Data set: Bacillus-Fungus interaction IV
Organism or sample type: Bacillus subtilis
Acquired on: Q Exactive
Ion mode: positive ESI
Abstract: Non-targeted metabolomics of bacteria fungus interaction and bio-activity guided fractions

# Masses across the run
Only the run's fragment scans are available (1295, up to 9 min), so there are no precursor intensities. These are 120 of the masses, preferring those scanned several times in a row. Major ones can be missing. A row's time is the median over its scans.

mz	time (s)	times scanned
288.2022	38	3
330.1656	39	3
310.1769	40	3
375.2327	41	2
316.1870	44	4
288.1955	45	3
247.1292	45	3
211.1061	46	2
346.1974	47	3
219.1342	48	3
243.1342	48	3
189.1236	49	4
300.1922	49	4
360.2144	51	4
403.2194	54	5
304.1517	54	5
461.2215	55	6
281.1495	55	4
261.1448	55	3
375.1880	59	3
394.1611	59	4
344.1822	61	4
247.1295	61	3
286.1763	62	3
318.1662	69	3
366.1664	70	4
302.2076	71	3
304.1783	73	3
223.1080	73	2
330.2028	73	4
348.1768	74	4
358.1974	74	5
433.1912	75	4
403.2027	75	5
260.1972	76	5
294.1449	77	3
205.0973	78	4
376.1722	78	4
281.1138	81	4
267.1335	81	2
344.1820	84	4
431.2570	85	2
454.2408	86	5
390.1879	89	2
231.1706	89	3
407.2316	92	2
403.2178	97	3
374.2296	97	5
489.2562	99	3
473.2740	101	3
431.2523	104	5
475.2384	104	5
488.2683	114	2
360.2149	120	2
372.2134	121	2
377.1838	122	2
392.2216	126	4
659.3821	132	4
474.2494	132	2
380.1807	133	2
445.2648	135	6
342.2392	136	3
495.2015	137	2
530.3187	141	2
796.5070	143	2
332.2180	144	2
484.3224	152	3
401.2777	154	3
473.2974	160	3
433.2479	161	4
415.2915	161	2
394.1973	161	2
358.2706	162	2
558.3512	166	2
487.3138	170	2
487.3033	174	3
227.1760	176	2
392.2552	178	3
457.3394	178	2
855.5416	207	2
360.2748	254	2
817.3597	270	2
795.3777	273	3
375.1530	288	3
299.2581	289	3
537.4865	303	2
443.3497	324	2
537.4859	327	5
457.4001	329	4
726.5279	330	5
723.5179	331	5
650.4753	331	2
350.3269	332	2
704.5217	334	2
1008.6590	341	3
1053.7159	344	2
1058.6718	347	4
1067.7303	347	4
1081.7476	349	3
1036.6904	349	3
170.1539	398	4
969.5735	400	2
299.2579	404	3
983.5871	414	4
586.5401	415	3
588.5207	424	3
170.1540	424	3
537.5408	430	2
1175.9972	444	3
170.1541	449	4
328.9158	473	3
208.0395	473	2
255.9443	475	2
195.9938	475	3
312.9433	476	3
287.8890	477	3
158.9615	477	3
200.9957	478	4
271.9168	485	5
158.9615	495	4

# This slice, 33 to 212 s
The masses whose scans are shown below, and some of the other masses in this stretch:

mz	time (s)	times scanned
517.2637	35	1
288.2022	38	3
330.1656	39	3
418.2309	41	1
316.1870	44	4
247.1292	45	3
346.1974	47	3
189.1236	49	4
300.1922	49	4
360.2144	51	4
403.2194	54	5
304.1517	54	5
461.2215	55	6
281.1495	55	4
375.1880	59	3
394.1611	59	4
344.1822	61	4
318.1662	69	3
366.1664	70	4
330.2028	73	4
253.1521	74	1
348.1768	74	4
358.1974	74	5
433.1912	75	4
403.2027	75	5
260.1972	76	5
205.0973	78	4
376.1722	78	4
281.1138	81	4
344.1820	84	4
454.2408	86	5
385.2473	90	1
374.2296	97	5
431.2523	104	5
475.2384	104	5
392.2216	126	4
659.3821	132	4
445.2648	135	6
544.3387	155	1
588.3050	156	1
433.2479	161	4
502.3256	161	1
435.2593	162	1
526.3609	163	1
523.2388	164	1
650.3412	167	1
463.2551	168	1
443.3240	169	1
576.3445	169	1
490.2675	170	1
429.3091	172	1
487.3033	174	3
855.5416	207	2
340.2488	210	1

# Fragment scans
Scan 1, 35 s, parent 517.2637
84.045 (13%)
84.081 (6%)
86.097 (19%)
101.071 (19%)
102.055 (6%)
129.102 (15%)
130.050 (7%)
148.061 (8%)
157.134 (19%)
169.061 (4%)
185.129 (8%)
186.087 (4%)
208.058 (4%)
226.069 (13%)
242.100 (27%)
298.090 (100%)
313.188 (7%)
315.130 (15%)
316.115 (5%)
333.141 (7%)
Small ions: 157.134 C8H17N2O+, 130.050 C5H8NO3+, 102.055 C4H8NO2+, 101.071 C4H9N2O+, 86.097 C5H12N+, 84.081 C5H10N+, 84.045 C4H6NO+.

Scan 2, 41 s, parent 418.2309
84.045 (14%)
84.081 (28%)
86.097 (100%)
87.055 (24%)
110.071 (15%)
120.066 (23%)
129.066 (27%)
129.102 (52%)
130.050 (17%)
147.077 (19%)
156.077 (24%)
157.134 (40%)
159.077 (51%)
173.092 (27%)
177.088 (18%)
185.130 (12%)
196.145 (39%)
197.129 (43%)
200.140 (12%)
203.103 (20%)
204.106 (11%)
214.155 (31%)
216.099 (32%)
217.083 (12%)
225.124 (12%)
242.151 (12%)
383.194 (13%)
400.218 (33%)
Tentative composition C17H32N5O7+. Confidence 0.58.
Peak assignments: 84.045 C4H6NO+ | 84.081 C5H10N+ | 86.097 C5H12N+ | 87.055 C3H7N2O+ | 110.071 C5H8N3+ | 120.066 C4H10NO3+ | 129.066 C5H9N2O2+ | 129.102 C6H13N2O+ | 130.050 C5H8NO3+ | 147.077 C5H11N2O3+ | 156.077 C6H10N3O2+ | 157.134 C8H17N2O+ | 159.077 C6H11N2O3+ | 173.092 C7H13N2O3+ | 177.088 C6H13N2O4+ | 185.130 C9H17N2O2+ | 196.145 C10H18N3O+ | 197.129 C10H17N2O2+ | 200.140 C9H18N3O2+ | 203.103 C8H15N2O4+ | 214.155 C10H20N3O2+ | 216.099 C8H14N3O4+ | 217.083 C8H13N2O5+ | 225.124 C11H17N2O3+ loss of C6H15N3O4 | 242.151 C11H20N3O3+ loss of C6H12N2O4 | 383.194 C17H27N4O6+ loss of H2O + NH3 | 400.218 C17H30N5O6+ loss of H2O

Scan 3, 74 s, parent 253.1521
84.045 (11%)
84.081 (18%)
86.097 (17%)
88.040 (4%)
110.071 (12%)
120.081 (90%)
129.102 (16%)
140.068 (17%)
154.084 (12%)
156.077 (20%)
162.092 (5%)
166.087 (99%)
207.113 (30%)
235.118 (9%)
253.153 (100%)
C11H22N2NaO3+; most likely C11H22N2O3 as [M+Na]+. No structure assigned. Confidence 0.73. Likely class: Carboxylic acids and derivatives.
Peak assignments: 84.045 C4H6NO+ loss of C7H16NNaO2 | 84.081 C5H10N+ loss of C6H12NNaO3 | 86.097 C5H12N+ loss of C6H10NNaO3 | 88.040 C3H6NO2+ loss of C8H16NNaO | 120.081 C8H10N+ | 129.102 C6H13N2O+ loss of C5H9NaO2 | 140.068 C5H11NNaO2+ loss of C6H11NO | 154.084 C6H13NNaO2+ loss of C5H9NO | 162.092 C10H12NO+ | 166.087 C9H12NO2+ | 253.153 C11H22N2NaO3+ precursor

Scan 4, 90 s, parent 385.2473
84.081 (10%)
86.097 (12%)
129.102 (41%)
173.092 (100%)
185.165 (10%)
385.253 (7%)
Small ions: 173.092 C7H13N2O3+, 129.102 C6H13N2O+, 86.097 C5H12N+, 84.081 C5H10N+. Candidate ion formulas, none certain: C23H33N2O3+ 0.27.

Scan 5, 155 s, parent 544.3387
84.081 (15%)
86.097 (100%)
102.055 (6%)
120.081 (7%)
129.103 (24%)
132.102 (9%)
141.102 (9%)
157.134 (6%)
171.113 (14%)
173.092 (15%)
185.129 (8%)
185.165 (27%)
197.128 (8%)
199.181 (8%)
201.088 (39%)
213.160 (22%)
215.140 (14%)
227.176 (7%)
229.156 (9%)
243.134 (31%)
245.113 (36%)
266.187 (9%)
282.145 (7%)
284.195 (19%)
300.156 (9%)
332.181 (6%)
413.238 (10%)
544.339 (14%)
Small ions: 173.092 C7H13N2O3+, 157.134 C8H17N2O+, 132.102 C6H14NO2+, 129.103 C6H13N2O+, 120.081 C8H10N+, 102.055 C4H8NO2+, 86.097 C5H12N+, 84.081 C5H10N+. Candidate ion formulas, none certain: C30H46N3O6+ 0.35.

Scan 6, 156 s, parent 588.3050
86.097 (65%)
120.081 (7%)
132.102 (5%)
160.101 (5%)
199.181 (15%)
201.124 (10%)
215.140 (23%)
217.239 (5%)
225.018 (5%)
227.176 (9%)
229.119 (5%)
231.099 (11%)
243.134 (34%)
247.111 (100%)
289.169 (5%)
Composition C26H46N5O8S+; not identified further. Confidence 0.99.
Peak assignments: 86.097 C5H12N+ | 120.081 C8H10N+ | 132.102 C6H14NO2+ | 199.181 C11H23N2O+ | 201.124 C9H17N2O3+ | 215.140 C10H19N2O3+ | 217.239 C11H29N4+ | 227.176 C12H23N2O2+ | 229.119 C10H17N2O4+ | 231.099 C9H15N2O5+ | 243.134 C11H19N2O4+ | 289.169 C12H25N4O2S+

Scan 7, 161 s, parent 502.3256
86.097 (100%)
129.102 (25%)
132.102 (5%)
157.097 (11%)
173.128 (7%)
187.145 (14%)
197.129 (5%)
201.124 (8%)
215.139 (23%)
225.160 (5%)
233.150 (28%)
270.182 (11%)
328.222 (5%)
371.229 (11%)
C23H44N5O7+; most likely C23H43N5O7 as [M+H]+. No structure assigned. Confidence 0.93. Likely class: Carboxylic acids and derivatives.
Peak assignments: 86.097 C5H12N+ | 129.102 C6H13N2O+ | 132.102 C6H14NO2+ | 157.097 C7H13N2O2+ | 173.128 C8H17N2O2+ | 187.145 C9H19N2O2+ | 197.129 C10H17N2O2+ | 201.124 C9H17N2O3+ | 215.139 C10H19N2O3+ | 225.160 C12H21N2O2+ | 233.150 C10H21N2O4+ | 270.182 C13H24N3O3+ | 328.222 C16H30N3O4+ loss of C7H14N2O3 | 371.229 C17H31N4O5+ loss of C6H13NO2

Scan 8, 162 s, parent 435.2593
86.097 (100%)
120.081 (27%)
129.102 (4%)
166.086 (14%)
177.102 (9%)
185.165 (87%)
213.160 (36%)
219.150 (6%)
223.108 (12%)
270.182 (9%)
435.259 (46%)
C22H35N4O5+; most likely C22H34N4O5 as [M+H]+. No structure assigned. Confidence 1.00. Likely class: Polypeptides.
Peak assignments: 86.097 C5H12N+ | 120.081 C8H10N+ | 129.102 C6H13N2O+ | 166.086 C9H12NO2+ | 177.102 C10H13N2O+ | 185.165 C10H21N2O+ | 213.160 C11H21N2O2+ | 219.150 C13H19N2O+ | 223.108 C11H15N2O3+ | 270.182 C13H24N3O3+ loss of C9H11NO2 | 435.259 C22H35N4O5+ precursor

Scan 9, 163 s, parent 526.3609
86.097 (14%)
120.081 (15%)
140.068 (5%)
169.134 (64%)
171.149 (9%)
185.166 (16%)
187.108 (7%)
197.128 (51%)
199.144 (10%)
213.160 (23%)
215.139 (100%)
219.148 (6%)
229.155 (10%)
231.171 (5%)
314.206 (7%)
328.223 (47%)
C26H48N5O6+; most likely C26H47N5O6 as [M+H]+. No structure assigned. Confidence 0.94. Likely class: Polypeptides.
Peak assignments: 86.097 C5H12N+ | 120.081 C8H10N+ | 169.134 C9H17N2O+ | 171.149 C9H19N2O+ | 185.166 C10H21N2O+ | 187.108 C8H15N2O3+ | 197.128 C10H17N2O2+ | 199.144 C10H19N2O2+ | 213.160 C11H21N2O2+ | 215.139 C10H19N2O3+ | 229.155 C11H21N2O3+ | 231.171 C11H23N2O3+ | 314.206 C15H28N3O4+ | 328.223 C16H30N3O4+ loss of C10H18N2O2

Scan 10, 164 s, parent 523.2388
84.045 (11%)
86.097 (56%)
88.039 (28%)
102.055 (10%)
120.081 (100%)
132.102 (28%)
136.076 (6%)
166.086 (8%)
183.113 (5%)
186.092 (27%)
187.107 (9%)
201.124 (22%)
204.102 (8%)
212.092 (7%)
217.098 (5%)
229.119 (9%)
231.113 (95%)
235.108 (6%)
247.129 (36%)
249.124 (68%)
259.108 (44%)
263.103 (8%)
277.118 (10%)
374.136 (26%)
C24H35N4O9+; most likely C24H34N4O9 as [M+H]+. No structure assigned. Confidence 0.99. Likely class: Polypeptides.
Peak assignments: 84.045 C4H6NO+ | 86.097 C5H12N+ | 88.039 C3H6NO2+ | 102.055 C4H8NO2+ | 120.081 C8H10N+ | 132.102 C6H14NO2+ | 136.076 C8H10NO+ | 166.086 C9H12NO2+ | 183.113 C9H15N2O2+ | 186.092 C12H12NO+ | 201.124 C9H17N2O3+ | 204.102 C12H14NO2+ | 212.092 C10H14NO4+ | 217.098 C12H13N2O2+ | 229.119 C10H17N2O4+ | 231.113 C13H15N2O2+ | 235.108 C12H15N2O3+ | 247.129 C10H19N2O5+ | 249.124 C13H17N2O3+ | 259.108 C14H15N2O3+ | 263.103 C13H15N2O4+ | 277.118 C14H17N2O4+ | 374.136 C18H20N3O6+ loss of C6H15NO3
Structure candidates for C24H34N4O9 [M+H]+, most likely first: CC(C)CC(NC(=O)C(CC(=O)O)NC(=O)C(Cc1ccccc1)NC(=O)C(N)CCC(=O)O)C(=O)O (in silico), p=0.09 | CCC(C)C(NC(=O)C(CC(=O)O)NC(=O)C(Cc1ccccc1)NC(=O)C(N)CCC(=O)O)C(=O)O (in silico), p=0.04 | none of these, p=0.87

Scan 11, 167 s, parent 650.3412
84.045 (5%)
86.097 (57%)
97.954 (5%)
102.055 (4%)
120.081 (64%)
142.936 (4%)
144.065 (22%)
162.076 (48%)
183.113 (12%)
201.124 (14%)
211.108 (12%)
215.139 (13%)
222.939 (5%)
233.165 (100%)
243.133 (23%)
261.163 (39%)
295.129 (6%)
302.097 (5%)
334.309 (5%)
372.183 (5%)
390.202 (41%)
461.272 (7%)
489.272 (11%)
C31H48N5O10+; most likely C31H47N5O10 as [M+H]+. No structure assigned. Confidence 0.97.
Peak assignments: 84.045 C4H6NO+ | 86.097 C5H12N+ | 102.055 C4H8NO2+ | 120.081 C8H10N+ | 144.065 C6H10NO3+ | 162.076 C6H12NO4+ | 183.113 C9H15N2O2+ | 201.124 C9H17N2O3+ | 211.108 C10H15N2O3+ | 215.139 C10H19N2O3+ | 233.165 C14H21N2O+ | 243.133 C11H19N2O4+ | 295.129 C14H19N2O5+ | 302.097 C23H12N+ | 372.183 C21H26NO5+ | 390.202 C20H28N3O5+

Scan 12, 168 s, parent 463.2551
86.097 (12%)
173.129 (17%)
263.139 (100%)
C23H35N4O6+; most likely C23H34N4O6 as [M+H]+. No structure assigned. Confidence 0.99.
Peak assignments: 86.097 C5H12N+ | 173.129 C8H17N2O2+ | 263.139 C14H19N2O3+
Structure candidates for C23H34N4O6 [M+H]+, most likely first: CCC(C)C(NC(=O)C(N)CO)C(=O)N1CCCC1C(=O)NC(Cc1ccccc1)C(=O)O (in silico), p=0.09 | CC(C)CC(NC(=O)C(N)CO)C(=O)N1CCCC1C(=O)NC(Cc1ccccc1)C(=O)O (in silico), p=0.05 | none of these, p=0.86

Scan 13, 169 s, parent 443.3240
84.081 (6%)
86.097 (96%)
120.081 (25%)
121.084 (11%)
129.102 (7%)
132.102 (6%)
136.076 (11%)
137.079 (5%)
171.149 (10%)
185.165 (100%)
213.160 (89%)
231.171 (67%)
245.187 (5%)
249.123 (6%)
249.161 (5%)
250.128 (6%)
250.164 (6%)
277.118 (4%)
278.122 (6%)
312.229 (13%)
C22H43N4O5+; most likely C22H42N4O5 as [M+H]+. No structure assigned. Confidence 0.97.
Peak assignments: 84.081 C5H10N+ | 86.097 C5H12N+ | 120.081 C8H10N+ | 129.102 C6H13N2O+ | 132.102 C6H14NO2+ | 136.076 C8H10NO+ | 171.149 C9H19N2O+ | 185.165 C10H21N2O+ | 213.160 C11H21N2O2+ | 231.171 C11H23N2O3+ | 245.187 C12H25N2O3+ loss of C10H18N2O2 | 312.229 C16H30N3O3+ loss of C6H13NO2

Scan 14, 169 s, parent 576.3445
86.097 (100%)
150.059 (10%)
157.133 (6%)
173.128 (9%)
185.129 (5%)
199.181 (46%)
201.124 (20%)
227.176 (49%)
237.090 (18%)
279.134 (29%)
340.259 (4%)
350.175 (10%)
C26H50N5O7S+; most likely C26H49N5O7S as [M+H]+. No structure assigned. Confidence 0.83.
Peak assignments: 86.097 C5H12N+ | 150.059 C5H12NO2S+ | 157.133 C8H17N2O+ | 173.128 C8H17N2O2+ | 185.129 C9H17N2O2+ | 199.181 C11H23N2O+ | 201.124 C9H17N2O3+ | 227.176 C12H23N2O2+ | 279.134 C14H19N2O4+ | 340.259 C18H34N3O3+ | 350.175 C14H28N3O5S+

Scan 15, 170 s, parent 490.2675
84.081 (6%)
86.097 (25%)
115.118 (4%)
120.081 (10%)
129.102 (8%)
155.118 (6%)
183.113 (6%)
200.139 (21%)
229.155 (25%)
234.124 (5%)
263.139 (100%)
C24H36N5O6+; most likely C24H35N5O6 as [M+H]+. No structure assigned. Confidence 0.96.
Peak assignments: 84.081 C5H10N+ | 86.097 C5H12N+ | 120.081 C8H10N+ | 129.102 C6H13N2O+ | 155.118 C8H15N2O+ | 183.113 C9H15N2O2+ | 200.139 C9H18N3O2+ | 229.155 C11H21N2O3+ | 234.124 C12H16N3O2+ | 263.139 C14H19N2O3+

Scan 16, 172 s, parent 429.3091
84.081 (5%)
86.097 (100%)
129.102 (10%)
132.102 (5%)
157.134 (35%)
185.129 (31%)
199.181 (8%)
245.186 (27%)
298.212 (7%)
C21H41N4O5+; most likely C21H40N4O5 as [M+H]+. No structure assigned. Confidence 0.98. Likely class: Polypeptides.
Peak assignments: 84.081 C5H10N+ | 86.097 C5H12N+ | 129.102 C6H13N2O+ | 132.102 C6H14NO2+ | 157.134 C8H17N2O+ | 185.129 C9H17N2O2+ | 199.181 C11H23N2O+ | 245.186 C12H25N2O3+ loss of C9H16N2O2 | 298.212 C15H28N3O3+ loss of C6H13NO2

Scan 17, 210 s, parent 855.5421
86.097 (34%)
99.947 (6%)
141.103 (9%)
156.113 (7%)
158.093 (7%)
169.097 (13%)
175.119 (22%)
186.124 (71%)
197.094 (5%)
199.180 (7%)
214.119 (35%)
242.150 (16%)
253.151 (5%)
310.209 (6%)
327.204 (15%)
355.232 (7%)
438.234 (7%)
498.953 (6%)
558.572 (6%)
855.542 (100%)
C38H71N12O10+; most likely C38H70N12O10 as [M+H]+. No structure assigned. Confidence 0.94. Likely class: Polypeptides.
Peak assignments: 86.097 C5H12N+ | 141.103 C7H13N2O+ | 156.113 C7H14N3O+ | 158.093 C6H12N3O2+ | 169.097 C8H13N2O2+ | 175.119 C6H15N4O2+ | 186.124 C8H16N3O2+ | 199.180 C11H23N2O+ | 214.119 C9H16N3O3+ | 242.150 C11H20N3O3+ | 253.151 C8H21N4O5+ | 855.542 C38H71N12O10+ precursor

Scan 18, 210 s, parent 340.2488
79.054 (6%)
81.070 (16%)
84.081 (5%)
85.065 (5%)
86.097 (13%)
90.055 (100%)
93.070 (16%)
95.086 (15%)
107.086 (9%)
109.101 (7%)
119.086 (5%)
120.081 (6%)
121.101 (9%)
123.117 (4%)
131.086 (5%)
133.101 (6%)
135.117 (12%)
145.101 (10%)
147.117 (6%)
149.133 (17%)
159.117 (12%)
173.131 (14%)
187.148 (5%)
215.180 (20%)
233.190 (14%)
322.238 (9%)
C19H34NO4+; most likely C19H33NO4 as [M+H]+. No structure assigned. Confidence 0.93. Likely class: Carboxylic acids and derivatives.
Peak assignments: 79.054 C6H7+ | 81.070 C6H9+ | 84.081 C5H10N+ | 85.065 C5H9O+ | 86.097 C5H12N+ | 90.055 C3H8NO2+ | 93.070 C7H9+ | 95.086 C7H11+ | 107.086 C8H11+ | 109.101 C8H13+ | 119.086 C9H11+ | 120.081 C8H10N+ | 121.101 C9H13+ | 123.117 C9H15+ | 131.086 C10H11+ | 133.101 C10H13+ | 135.117 C10H15+ | 145.101 C11H13+ | 147.117 C11H15+ loss of C8H19NO4 | 149.133 C11H17+ loss of C8H17NO4 | 159.117 C12H15+ | 215.180 C16H23+ | 233.190 C16H25O+ loss of C3H9NO3 | 322.238 C19H32NO3+ loss of H2O

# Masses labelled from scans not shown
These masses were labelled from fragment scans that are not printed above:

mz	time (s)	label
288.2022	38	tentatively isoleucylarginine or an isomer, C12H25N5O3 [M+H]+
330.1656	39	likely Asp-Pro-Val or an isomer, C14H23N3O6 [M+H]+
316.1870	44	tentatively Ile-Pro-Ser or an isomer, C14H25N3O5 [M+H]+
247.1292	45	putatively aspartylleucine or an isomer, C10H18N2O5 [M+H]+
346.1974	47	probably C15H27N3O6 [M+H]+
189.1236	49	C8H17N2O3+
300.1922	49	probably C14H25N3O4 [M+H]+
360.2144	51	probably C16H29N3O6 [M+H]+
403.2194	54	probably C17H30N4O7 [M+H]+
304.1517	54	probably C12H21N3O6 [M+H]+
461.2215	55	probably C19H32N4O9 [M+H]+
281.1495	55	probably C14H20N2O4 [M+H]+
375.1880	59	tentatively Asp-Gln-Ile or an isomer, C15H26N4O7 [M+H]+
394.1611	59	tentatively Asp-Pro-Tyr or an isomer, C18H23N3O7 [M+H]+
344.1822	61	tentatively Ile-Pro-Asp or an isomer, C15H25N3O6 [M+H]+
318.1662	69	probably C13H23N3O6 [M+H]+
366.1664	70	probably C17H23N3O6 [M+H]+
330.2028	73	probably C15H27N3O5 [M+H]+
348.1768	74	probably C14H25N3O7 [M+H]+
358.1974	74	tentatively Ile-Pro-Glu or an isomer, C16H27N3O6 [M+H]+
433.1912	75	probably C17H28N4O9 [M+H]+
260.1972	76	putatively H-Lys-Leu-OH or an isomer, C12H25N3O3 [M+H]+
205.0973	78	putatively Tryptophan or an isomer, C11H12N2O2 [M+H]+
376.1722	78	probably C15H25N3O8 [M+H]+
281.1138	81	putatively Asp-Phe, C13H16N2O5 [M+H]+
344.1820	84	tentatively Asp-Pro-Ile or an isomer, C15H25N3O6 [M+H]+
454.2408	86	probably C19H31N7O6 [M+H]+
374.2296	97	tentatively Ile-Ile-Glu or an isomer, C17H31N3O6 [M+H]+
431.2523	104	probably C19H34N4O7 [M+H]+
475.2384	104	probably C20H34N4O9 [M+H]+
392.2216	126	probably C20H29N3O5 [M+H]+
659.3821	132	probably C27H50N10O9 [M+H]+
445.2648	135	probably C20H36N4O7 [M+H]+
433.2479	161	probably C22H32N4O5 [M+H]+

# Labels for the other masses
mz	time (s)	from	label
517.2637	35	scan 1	unknown
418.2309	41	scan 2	tentatively C17H32N5O7+
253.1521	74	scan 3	probably C11H22N2O3 [M+Na]+
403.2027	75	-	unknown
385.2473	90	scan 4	unknown
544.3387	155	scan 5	unknown
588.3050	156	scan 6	C26H46N5O8S+
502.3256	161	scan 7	probably C23H43N5O7 [M+H]+
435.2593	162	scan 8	probably C22H34N4O5 [M+H]+
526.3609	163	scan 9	probably C26H47N5O6 [M+H]+
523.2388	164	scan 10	probably C24H34N4O9 [M+H]+
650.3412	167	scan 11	probably C31H47N5O10 [M+H]+
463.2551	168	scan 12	probably C23H34N4O6 [M+H]+
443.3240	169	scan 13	probably C22H42N4O5 [M+H]+
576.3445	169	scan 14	probably C26H49N5O7S [M+H]+
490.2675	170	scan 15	probably C24H35N5O6 [M+H]+
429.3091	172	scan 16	probably C21H40N4O5 [M+H]+
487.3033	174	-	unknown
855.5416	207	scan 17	probably C38H70N12O10 [M+H]+
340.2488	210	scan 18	probably C19H33NO4 [M+H]+